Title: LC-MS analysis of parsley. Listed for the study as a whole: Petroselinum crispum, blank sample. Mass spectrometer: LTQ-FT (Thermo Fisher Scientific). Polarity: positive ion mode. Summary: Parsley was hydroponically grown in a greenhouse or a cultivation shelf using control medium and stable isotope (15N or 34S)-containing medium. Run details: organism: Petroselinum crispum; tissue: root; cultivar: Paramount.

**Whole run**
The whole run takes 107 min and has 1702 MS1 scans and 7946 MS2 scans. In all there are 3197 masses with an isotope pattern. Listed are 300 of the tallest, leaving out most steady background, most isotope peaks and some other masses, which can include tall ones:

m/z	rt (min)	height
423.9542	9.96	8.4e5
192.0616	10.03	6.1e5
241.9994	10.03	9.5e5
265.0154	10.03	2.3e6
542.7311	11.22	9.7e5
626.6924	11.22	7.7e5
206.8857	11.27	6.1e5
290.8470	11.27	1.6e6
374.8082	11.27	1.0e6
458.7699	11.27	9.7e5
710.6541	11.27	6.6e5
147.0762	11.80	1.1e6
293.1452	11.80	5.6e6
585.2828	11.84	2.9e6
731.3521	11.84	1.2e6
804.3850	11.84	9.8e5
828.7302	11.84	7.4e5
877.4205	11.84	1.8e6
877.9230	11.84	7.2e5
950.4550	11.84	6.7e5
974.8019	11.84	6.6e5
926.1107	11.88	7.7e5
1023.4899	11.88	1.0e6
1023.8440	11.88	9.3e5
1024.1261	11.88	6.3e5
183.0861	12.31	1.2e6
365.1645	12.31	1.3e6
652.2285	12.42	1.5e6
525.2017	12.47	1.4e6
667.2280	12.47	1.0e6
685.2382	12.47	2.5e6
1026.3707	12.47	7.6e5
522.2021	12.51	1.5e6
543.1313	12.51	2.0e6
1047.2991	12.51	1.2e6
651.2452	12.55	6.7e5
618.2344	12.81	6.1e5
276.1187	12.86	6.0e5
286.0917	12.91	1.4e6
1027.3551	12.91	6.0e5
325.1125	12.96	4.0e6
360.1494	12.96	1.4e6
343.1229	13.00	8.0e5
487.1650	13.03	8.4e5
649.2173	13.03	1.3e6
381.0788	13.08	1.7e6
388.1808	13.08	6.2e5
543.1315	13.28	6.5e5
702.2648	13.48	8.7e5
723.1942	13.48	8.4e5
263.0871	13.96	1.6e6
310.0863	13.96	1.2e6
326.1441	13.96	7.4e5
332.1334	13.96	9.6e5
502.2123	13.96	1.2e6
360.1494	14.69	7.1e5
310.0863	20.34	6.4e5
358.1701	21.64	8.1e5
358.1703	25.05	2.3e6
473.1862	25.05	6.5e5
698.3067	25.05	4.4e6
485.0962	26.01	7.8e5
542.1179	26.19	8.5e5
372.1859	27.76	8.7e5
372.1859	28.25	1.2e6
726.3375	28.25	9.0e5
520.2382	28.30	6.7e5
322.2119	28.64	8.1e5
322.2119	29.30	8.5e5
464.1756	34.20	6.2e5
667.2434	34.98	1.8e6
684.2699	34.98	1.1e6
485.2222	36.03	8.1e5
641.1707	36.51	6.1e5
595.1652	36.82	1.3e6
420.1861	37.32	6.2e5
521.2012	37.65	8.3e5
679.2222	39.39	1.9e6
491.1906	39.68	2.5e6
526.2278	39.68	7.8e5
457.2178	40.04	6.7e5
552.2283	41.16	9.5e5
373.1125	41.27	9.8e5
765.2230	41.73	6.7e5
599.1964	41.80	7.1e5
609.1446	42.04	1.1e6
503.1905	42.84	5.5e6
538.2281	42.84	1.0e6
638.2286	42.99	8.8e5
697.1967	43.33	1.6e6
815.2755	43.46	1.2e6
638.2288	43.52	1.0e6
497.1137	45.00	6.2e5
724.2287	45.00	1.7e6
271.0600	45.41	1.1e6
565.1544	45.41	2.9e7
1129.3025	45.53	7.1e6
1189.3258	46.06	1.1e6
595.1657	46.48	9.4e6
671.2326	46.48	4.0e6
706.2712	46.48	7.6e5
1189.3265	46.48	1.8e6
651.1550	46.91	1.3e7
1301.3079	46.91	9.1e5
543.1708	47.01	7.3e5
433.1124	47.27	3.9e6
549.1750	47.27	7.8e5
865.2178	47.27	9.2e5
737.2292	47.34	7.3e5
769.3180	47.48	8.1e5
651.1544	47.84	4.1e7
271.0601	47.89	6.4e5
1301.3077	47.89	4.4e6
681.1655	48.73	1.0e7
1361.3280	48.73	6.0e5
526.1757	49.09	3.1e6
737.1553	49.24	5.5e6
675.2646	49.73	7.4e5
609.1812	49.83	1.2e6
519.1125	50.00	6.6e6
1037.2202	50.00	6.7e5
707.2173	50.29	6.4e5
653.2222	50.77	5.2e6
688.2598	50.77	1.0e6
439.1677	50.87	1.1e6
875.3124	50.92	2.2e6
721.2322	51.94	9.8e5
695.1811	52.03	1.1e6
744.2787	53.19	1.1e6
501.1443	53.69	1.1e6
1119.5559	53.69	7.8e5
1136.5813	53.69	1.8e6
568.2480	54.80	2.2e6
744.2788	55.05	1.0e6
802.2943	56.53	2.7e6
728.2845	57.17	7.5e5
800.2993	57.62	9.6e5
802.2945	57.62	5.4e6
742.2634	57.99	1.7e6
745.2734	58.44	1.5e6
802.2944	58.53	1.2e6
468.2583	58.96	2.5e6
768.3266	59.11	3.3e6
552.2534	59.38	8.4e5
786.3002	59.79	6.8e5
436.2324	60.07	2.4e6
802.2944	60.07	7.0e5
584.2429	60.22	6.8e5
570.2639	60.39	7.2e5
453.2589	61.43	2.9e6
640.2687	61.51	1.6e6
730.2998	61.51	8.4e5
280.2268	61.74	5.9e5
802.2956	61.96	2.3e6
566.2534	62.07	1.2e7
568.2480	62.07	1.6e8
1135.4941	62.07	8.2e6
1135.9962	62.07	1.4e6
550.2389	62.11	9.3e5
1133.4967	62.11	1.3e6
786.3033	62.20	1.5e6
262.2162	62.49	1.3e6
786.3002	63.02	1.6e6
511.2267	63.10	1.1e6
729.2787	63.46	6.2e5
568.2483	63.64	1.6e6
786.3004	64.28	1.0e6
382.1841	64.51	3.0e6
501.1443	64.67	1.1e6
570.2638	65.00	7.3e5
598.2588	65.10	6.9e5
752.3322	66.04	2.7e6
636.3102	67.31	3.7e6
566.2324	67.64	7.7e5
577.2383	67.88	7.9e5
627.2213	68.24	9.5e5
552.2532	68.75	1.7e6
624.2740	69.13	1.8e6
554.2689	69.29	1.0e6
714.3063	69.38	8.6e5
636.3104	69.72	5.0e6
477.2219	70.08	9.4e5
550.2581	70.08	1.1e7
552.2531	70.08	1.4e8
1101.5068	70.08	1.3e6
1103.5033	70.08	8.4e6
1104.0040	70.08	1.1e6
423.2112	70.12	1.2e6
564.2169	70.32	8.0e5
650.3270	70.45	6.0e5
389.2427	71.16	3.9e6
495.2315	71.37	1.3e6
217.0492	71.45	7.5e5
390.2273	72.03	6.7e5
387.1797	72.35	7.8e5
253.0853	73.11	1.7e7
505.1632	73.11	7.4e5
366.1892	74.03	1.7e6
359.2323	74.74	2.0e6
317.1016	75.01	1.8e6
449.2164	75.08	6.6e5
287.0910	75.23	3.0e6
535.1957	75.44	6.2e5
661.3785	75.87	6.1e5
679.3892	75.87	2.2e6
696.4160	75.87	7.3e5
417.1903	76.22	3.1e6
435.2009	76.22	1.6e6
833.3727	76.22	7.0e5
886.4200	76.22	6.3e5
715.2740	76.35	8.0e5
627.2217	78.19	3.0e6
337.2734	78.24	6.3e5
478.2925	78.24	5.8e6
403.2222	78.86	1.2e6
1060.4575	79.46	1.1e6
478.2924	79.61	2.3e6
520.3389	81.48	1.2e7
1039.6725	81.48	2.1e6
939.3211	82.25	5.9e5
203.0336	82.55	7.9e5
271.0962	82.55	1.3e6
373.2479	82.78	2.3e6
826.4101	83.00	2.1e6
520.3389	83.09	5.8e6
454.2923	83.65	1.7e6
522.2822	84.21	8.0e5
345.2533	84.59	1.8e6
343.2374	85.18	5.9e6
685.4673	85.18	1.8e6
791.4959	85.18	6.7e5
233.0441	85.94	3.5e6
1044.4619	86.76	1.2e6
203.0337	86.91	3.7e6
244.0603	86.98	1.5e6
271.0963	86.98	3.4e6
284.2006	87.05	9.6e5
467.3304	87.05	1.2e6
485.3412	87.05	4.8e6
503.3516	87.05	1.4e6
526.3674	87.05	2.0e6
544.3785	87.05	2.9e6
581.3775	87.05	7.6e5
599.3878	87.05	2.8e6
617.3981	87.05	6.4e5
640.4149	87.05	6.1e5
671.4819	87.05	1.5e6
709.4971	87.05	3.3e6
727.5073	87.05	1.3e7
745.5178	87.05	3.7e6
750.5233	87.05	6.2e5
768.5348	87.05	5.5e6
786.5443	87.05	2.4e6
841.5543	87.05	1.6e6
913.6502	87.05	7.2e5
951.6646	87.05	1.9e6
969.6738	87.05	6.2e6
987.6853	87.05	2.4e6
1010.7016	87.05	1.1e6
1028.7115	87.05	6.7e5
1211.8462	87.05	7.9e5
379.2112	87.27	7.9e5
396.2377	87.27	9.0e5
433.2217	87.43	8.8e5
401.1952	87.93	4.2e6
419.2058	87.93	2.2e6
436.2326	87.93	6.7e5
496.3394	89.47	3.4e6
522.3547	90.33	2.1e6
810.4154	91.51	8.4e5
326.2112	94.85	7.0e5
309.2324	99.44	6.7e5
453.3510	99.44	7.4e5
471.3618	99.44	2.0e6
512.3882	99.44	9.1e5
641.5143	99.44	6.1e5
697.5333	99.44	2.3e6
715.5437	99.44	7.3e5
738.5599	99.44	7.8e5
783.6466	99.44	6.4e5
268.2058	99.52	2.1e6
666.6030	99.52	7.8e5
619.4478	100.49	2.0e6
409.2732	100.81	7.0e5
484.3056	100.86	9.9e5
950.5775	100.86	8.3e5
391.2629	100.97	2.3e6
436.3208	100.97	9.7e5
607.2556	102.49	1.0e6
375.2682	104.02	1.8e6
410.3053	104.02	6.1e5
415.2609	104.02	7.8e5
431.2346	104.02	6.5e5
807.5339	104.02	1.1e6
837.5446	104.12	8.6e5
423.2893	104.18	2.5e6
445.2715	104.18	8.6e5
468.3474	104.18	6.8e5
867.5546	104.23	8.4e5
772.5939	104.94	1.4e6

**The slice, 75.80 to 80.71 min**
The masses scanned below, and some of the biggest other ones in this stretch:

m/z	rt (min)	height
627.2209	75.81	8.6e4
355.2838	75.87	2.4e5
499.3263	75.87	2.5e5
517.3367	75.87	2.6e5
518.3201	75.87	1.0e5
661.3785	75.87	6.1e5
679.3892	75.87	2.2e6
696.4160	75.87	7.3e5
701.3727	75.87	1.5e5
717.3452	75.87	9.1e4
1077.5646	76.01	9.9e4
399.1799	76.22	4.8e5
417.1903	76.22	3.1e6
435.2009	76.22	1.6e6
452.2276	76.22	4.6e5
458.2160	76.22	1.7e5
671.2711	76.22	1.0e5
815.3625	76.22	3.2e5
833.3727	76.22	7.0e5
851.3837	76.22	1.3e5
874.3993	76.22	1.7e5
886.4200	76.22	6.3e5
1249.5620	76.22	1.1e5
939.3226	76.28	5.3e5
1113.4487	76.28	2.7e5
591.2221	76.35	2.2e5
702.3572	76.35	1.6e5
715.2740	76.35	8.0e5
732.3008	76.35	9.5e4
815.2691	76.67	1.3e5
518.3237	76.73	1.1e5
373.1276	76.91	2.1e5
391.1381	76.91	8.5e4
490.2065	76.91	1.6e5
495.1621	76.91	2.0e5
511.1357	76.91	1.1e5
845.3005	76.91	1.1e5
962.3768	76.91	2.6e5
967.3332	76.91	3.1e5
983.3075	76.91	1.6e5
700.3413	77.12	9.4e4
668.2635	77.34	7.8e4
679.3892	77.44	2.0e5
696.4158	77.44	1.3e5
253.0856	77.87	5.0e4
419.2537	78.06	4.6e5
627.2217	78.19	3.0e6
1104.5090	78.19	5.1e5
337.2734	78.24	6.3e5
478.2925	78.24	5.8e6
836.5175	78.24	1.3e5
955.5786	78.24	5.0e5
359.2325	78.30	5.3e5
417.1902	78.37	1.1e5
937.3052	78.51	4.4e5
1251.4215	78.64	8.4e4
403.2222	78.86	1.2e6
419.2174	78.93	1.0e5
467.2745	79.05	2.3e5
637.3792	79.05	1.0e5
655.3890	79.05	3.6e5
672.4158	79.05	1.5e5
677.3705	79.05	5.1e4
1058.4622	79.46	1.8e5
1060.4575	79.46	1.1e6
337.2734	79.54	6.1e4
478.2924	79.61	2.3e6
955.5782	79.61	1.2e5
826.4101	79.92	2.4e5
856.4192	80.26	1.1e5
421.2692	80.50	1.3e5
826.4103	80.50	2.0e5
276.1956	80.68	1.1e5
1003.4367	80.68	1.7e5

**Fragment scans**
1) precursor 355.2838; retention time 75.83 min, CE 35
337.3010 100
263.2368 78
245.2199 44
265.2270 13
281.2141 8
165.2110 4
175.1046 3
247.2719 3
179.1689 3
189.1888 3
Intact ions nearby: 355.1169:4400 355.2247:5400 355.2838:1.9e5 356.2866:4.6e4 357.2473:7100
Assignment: Tentative composition C21H39O4+. This scan alone may not settle the call. Some main peaks are unassigned, so the spectrum may be mixed.

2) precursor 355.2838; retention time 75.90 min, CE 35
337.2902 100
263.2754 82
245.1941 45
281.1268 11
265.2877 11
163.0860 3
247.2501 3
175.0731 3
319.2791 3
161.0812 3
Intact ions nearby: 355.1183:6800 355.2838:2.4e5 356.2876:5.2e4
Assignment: Tentative composition C21H39O4+. This scan alone may not settle the call. Some main peaks are unassigned, so the spectrum may be mixed.

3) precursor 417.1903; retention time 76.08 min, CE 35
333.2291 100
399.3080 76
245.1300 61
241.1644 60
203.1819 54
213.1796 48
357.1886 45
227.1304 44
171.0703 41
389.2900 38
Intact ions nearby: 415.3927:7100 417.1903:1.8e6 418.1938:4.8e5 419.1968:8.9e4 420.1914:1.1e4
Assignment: Unknown.

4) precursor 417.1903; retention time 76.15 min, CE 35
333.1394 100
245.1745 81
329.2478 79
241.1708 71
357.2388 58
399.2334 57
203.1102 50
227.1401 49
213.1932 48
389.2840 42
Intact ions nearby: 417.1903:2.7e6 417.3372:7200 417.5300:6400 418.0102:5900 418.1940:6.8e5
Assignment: Unassigned.

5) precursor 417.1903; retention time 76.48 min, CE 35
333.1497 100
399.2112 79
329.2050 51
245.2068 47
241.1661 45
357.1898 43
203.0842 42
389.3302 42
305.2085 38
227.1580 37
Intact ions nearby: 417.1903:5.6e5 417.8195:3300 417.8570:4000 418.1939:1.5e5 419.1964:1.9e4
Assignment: Unassigned.

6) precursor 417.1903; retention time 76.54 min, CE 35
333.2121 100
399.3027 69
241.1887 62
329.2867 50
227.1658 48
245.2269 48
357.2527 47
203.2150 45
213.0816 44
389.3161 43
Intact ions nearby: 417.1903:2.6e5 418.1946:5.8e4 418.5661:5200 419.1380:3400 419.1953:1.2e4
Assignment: Not annotated.

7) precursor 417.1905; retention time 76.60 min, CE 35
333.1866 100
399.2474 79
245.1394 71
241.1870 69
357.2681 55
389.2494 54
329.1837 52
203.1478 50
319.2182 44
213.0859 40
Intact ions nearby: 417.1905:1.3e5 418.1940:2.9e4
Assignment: Tentative composition C23H29O7+. Some main peaks are unassigned, so the spectrum may be mixed.

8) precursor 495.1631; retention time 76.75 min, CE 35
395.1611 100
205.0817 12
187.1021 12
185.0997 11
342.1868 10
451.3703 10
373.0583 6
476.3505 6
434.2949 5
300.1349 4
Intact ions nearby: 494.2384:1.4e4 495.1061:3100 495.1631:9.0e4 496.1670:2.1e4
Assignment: Unassigned.

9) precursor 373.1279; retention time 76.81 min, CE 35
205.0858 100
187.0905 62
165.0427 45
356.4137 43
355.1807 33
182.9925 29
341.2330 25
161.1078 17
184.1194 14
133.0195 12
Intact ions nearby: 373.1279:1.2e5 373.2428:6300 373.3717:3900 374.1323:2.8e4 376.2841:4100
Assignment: Tentative composition C20H21O7+. Some main peaks are unassigned, so the spectrum may be mixed.

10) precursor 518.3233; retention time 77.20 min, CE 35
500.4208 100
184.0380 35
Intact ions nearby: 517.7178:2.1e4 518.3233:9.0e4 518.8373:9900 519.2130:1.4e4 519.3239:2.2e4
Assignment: Tentative composition C26H49NO7P+. This scan alone may not settle the call. Some main peaks are unassigned, so the spectrum may be mixed.

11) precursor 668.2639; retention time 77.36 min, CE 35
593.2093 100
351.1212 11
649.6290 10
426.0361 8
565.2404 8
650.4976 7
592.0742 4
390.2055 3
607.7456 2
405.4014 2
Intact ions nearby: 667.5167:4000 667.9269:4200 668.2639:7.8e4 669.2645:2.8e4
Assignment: No confident match or formula.

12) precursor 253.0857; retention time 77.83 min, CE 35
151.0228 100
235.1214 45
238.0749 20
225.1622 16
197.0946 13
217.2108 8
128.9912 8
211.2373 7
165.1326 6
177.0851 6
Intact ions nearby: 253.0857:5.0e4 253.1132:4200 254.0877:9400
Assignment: Tentative composition C16H13O3+. This scan alone may not settle the call. Some main peaks are unassigned, so the spectrum may be mixed.

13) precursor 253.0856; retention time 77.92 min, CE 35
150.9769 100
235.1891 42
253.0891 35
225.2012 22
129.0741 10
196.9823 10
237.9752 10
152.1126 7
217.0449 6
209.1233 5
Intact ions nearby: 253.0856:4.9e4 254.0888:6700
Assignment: Tentative composition C16H13O3+. This scan alone may not settle the call. Some main peaks are unassigned, so the spectrum may be mixed.

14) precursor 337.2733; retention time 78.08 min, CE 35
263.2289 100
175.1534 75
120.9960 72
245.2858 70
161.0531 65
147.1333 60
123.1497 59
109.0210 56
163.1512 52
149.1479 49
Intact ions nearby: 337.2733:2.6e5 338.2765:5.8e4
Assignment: Tentative composition C21H37O3+. Some main peaks are unassigned, so the spectrum may be mixed.

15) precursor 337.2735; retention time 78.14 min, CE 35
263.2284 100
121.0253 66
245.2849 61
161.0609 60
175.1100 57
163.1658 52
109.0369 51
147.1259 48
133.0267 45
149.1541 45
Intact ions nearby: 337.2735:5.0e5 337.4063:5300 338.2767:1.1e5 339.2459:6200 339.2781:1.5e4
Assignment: Tentative composition C21H37O3+. This scan alone may not settle the call. Some main peaks are unassigned, so the spectrum may be mixed.

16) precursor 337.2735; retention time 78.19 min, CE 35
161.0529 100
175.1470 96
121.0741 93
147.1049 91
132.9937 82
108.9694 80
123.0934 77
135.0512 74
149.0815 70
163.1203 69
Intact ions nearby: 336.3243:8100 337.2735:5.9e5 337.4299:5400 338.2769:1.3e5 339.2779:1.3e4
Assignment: Tentative composition C21H37O3+. This scan alone may not settle the call. Some main peaks are unassigned, so the spectrum may be mixed.

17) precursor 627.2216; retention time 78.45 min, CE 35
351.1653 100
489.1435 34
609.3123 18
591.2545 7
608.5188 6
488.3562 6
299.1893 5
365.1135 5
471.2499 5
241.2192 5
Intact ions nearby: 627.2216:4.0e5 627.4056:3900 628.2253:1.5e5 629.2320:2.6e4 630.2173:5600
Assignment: Tentative formulas, best first: C32H34F3N4O4S+, score 0.12.

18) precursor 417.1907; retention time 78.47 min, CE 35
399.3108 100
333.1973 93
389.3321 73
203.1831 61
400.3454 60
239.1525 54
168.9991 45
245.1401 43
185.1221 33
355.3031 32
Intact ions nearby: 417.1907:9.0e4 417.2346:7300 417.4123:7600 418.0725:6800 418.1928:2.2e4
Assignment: Not annotated.

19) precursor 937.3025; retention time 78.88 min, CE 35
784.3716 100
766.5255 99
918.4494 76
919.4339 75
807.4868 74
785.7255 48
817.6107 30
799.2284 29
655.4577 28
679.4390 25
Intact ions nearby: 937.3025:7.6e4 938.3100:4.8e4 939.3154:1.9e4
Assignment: Tentative composition C36H57O28+. Some main peaks are unassigned, so the spectrum may be mixed.

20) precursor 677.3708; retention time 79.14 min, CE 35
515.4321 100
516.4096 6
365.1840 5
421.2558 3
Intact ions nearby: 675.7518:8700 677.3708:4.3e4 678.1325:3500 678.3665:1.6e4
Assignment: Tentative formulas, best first: C35H60NaO7P2+, score 0.71. If right, neutral C35H60O7P2, [M+Na]+.

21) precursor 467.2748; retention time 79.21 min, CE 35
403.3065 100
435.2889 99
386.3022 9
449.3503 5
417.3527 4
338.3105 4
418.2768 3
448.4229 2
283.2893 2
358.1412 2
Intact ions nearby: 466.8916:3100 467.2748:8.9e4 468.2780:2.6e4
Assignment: Tentative formulas, best first: C22H44O8P+, score 0.13.

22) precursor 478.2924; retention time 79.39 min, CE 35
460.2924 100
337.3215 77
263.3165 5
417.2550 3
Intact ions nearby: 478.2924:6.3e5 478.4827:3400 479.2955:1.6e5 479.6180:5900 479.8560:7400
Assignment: Tentative composition C23H45NO7P+. This scan alone may not settle the call. Some main peaks are unassigned, so the spectrum may be mixed.

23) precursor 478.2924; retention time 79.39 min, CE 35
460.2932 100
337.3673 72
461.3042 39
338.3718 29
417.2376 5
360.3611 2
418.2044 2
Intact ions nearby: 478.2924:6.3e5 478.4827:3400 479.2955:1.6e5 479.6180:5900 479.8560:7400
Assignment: Tentative composition C23H45NO7P+. This scan alone may not settle the call. Some main peaks are unassigned, so the spectrum may be mixed.

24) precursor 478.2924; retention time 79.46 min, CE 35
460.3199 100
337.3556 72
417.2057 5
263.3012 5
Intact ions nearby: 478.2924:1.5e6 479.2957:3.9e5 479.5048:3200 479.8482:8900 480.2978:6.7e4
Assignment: Tentative composition C23H45NO7P+. This scan alone may not settle the call. Some main peaks are unassigned, so the spectrum may be mixed.

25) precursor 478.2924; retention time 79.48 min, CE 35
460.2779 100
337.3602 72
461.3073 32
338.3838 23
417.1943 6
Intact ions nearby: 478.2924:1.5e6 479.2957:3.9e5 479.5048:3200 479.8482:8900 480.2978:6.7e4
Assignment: Tentative composition C23H45NO7P+. This scan alone may not settle the call. Some main peaks are unassigned, so the spectrum may be mixed.

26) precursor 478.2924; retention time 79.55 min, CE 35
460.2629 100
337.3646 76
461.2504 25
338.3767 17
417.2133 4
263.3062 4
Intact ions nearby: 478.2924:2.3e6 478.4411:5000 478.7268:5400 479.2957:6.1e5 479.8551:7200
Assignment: Tentative composition C23H45NO7P+. This scan alone may not settle the call.

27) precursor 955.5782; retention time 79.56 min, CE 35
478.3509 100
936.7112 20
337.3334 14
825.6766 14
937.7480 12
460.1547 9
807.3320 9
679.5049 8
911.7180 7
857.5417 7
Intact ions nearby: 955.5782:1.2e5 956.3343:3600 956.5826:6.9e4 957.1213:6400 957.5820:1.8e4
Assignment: A weak lead: LPE 18:2, C23H44NO7P, [2M+H]+. This ion alone may not settle the call.
Peak assignments: 857.5417 C41H83N2O12P2+ (loss of C5H6O2)

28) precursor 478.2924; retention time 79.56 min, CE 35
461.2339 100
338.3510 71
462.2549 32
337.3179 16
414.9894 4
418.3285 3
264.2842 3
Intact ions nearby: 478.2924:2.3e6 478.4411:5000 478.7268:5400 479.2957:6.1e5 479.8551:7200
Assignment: Tentative composition C23H45NO7P+. This scan alone may not settle the call. Some main peaks are unassigned, so the spectrum may be mixed.

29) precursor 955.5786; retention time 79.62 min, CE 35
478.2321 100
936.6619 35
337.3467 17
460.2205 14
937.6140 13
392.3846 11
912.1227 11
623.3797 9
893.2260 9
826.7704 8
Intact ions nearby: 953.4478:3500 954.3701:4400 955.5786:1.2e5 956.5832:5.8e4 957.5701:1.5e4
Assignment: A weak lead: LPE 18:2, C23H44NO7P, [2M+H]+. This ion alone may not settle the call.
Peak assignments: 478.2321 C18H42NO9P2+; 337.3467 C23H45O+

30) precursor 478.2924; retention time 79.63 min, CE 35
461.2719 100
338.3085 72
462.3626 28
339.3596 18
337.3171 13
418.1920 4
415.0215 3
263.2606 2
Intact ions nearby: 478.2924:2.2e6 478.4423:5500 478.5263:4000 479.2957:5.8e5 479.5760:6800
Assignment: Tentative composition C23H45NO7P+. This scan alone may not settle the call.

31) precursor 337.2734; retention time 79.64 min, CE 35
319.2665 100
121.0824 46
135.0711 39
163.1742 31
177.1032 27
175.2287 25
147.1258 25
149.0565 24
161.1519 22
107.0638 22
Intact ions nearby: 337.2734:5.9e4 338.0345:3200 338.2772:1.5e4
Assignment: Tentative composition C21H37O3+. Some main peaks are unassigned, so the spectrum may be mixed.

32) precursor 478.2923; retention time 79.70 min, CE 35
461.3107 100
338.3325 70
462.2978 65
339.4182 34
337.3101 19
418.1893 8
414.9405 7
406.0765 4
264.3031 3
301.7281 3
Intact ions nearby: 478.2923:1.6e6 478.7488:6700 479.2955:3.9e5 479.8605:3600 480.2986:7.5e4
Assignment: Tentative composition C23H45NO7P+. This scan alone may not settle the call. Some main peaks are unassigned, so the spectrum may be mixed.

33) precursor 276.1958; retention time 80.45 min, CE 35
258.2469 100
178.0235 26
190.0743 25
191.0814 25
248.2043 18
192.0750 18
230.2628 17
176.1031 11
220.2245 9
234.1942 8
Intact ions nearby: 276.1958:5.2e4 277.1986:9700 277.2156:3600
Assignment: Tentative composition C17H26NO2+. Some main peaks are unassigned, so the spectrum may be mixed.

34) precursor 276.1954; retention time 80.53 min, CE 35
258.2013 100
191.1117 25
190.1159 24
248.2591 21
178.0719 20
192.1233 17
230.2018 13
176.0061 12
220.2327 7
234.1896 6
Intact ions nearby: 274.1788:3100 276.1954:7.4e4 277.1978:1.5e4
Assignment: Tentative composition C17H26NO2+. Some main peaks are unassigned, so the spectrum may be mixed.

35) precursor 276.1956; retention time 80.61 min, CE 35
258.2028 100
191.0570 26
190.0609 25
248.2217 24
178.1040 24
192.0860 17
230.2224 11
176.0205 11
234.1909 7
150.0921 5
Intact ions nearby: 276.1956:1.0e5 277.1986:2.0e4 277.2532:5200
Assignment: Tentative composition C17H26NO2+. Some main peaks are unassigned, so the spectrum may be mixed.

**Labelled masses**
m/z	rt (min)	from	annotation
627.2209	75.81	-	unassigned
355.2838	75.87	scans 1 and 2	tentatively C21H39O4+ (the spectrum may be mixed)
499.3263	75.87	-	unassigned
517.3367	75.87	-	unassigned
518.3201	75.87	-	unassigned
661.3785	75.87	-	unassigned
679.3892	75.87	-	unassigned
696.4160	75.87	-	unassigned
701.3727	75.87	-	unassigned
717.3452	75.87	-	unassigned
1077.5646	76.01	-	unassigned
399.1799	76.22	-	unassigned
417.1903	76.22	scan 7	tentatively C23H29O7+ (the spectrum may be mixed)
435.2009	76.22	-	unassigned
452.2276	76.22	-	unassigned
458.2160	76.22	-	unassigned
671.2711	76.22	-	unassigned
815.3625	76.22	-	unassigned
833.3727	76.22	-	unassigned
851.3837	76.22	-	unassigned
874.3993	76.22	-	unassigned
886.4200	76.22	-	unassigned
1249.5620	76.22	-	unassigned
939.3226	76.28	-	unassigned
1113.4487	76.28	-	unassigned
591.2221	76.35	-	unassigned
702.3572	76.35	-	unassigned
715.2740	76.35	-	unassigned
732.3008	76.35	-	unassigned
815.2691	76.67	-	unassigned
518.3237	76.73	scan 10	tentatively C26H49NO7P+ (the spectrum may be mixed)
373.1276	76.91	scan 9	tentatively C20H21O7+ (the spectrum may be mixed)
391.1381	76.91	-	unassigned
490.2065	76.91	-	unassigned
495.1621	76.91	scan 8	unassigned
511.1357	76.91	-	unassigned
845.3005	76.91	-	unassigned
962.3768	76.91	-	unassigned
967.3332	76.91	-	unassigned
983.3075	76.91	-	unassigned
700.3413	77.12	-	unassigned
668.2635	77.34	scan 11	unassigned
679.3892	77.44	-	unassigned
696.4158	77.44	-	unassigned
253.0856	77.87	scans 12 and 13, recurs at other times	tentatively C16H13O3+ (the spectrum may be mixed) (perhaps background, or a peak's tail)
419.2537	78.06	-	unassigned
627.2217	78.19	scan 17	unassigned
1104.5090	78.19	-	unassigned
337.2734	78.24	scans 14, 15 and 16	tentatively C21H37O3+ (the spectrum may be mixed)
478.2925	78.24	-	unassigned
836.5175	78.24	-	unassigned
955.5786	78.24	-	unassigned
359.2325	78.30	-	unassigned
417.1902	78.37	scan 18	unassigned
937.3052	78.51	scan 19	tentatively C36H57O28+ (the spectrum may be mixed)
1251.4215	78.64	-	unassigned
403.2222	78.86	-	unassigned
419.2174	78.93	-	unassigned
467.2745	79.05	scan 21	unassigned
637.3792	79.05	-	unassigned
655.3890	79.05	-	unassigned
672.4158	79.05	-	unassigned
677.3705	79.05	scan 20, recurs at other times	unassigned (perhaps background, or a peak's tail)
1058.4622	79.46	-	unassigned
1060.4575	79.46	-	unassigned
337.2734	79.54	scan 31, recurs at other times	tentatively C21H37O3+ (the spectrum may be mixed) (perhaps background, or a peak's tail)
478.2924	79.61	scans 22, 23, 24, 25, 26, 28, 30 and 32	tentatively C23H45NO7P+ (the spectrum may be mixed)
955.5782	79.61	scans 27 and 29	tentatively LPE 18:2, C23H44NO7P [2M+H]+
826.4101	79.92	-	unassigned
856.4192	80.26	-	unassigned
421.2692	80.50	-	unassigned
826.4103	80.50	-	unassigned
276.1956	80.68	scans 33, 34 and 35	tentatively C17H26NO2+ (the spectrum may be mixed)
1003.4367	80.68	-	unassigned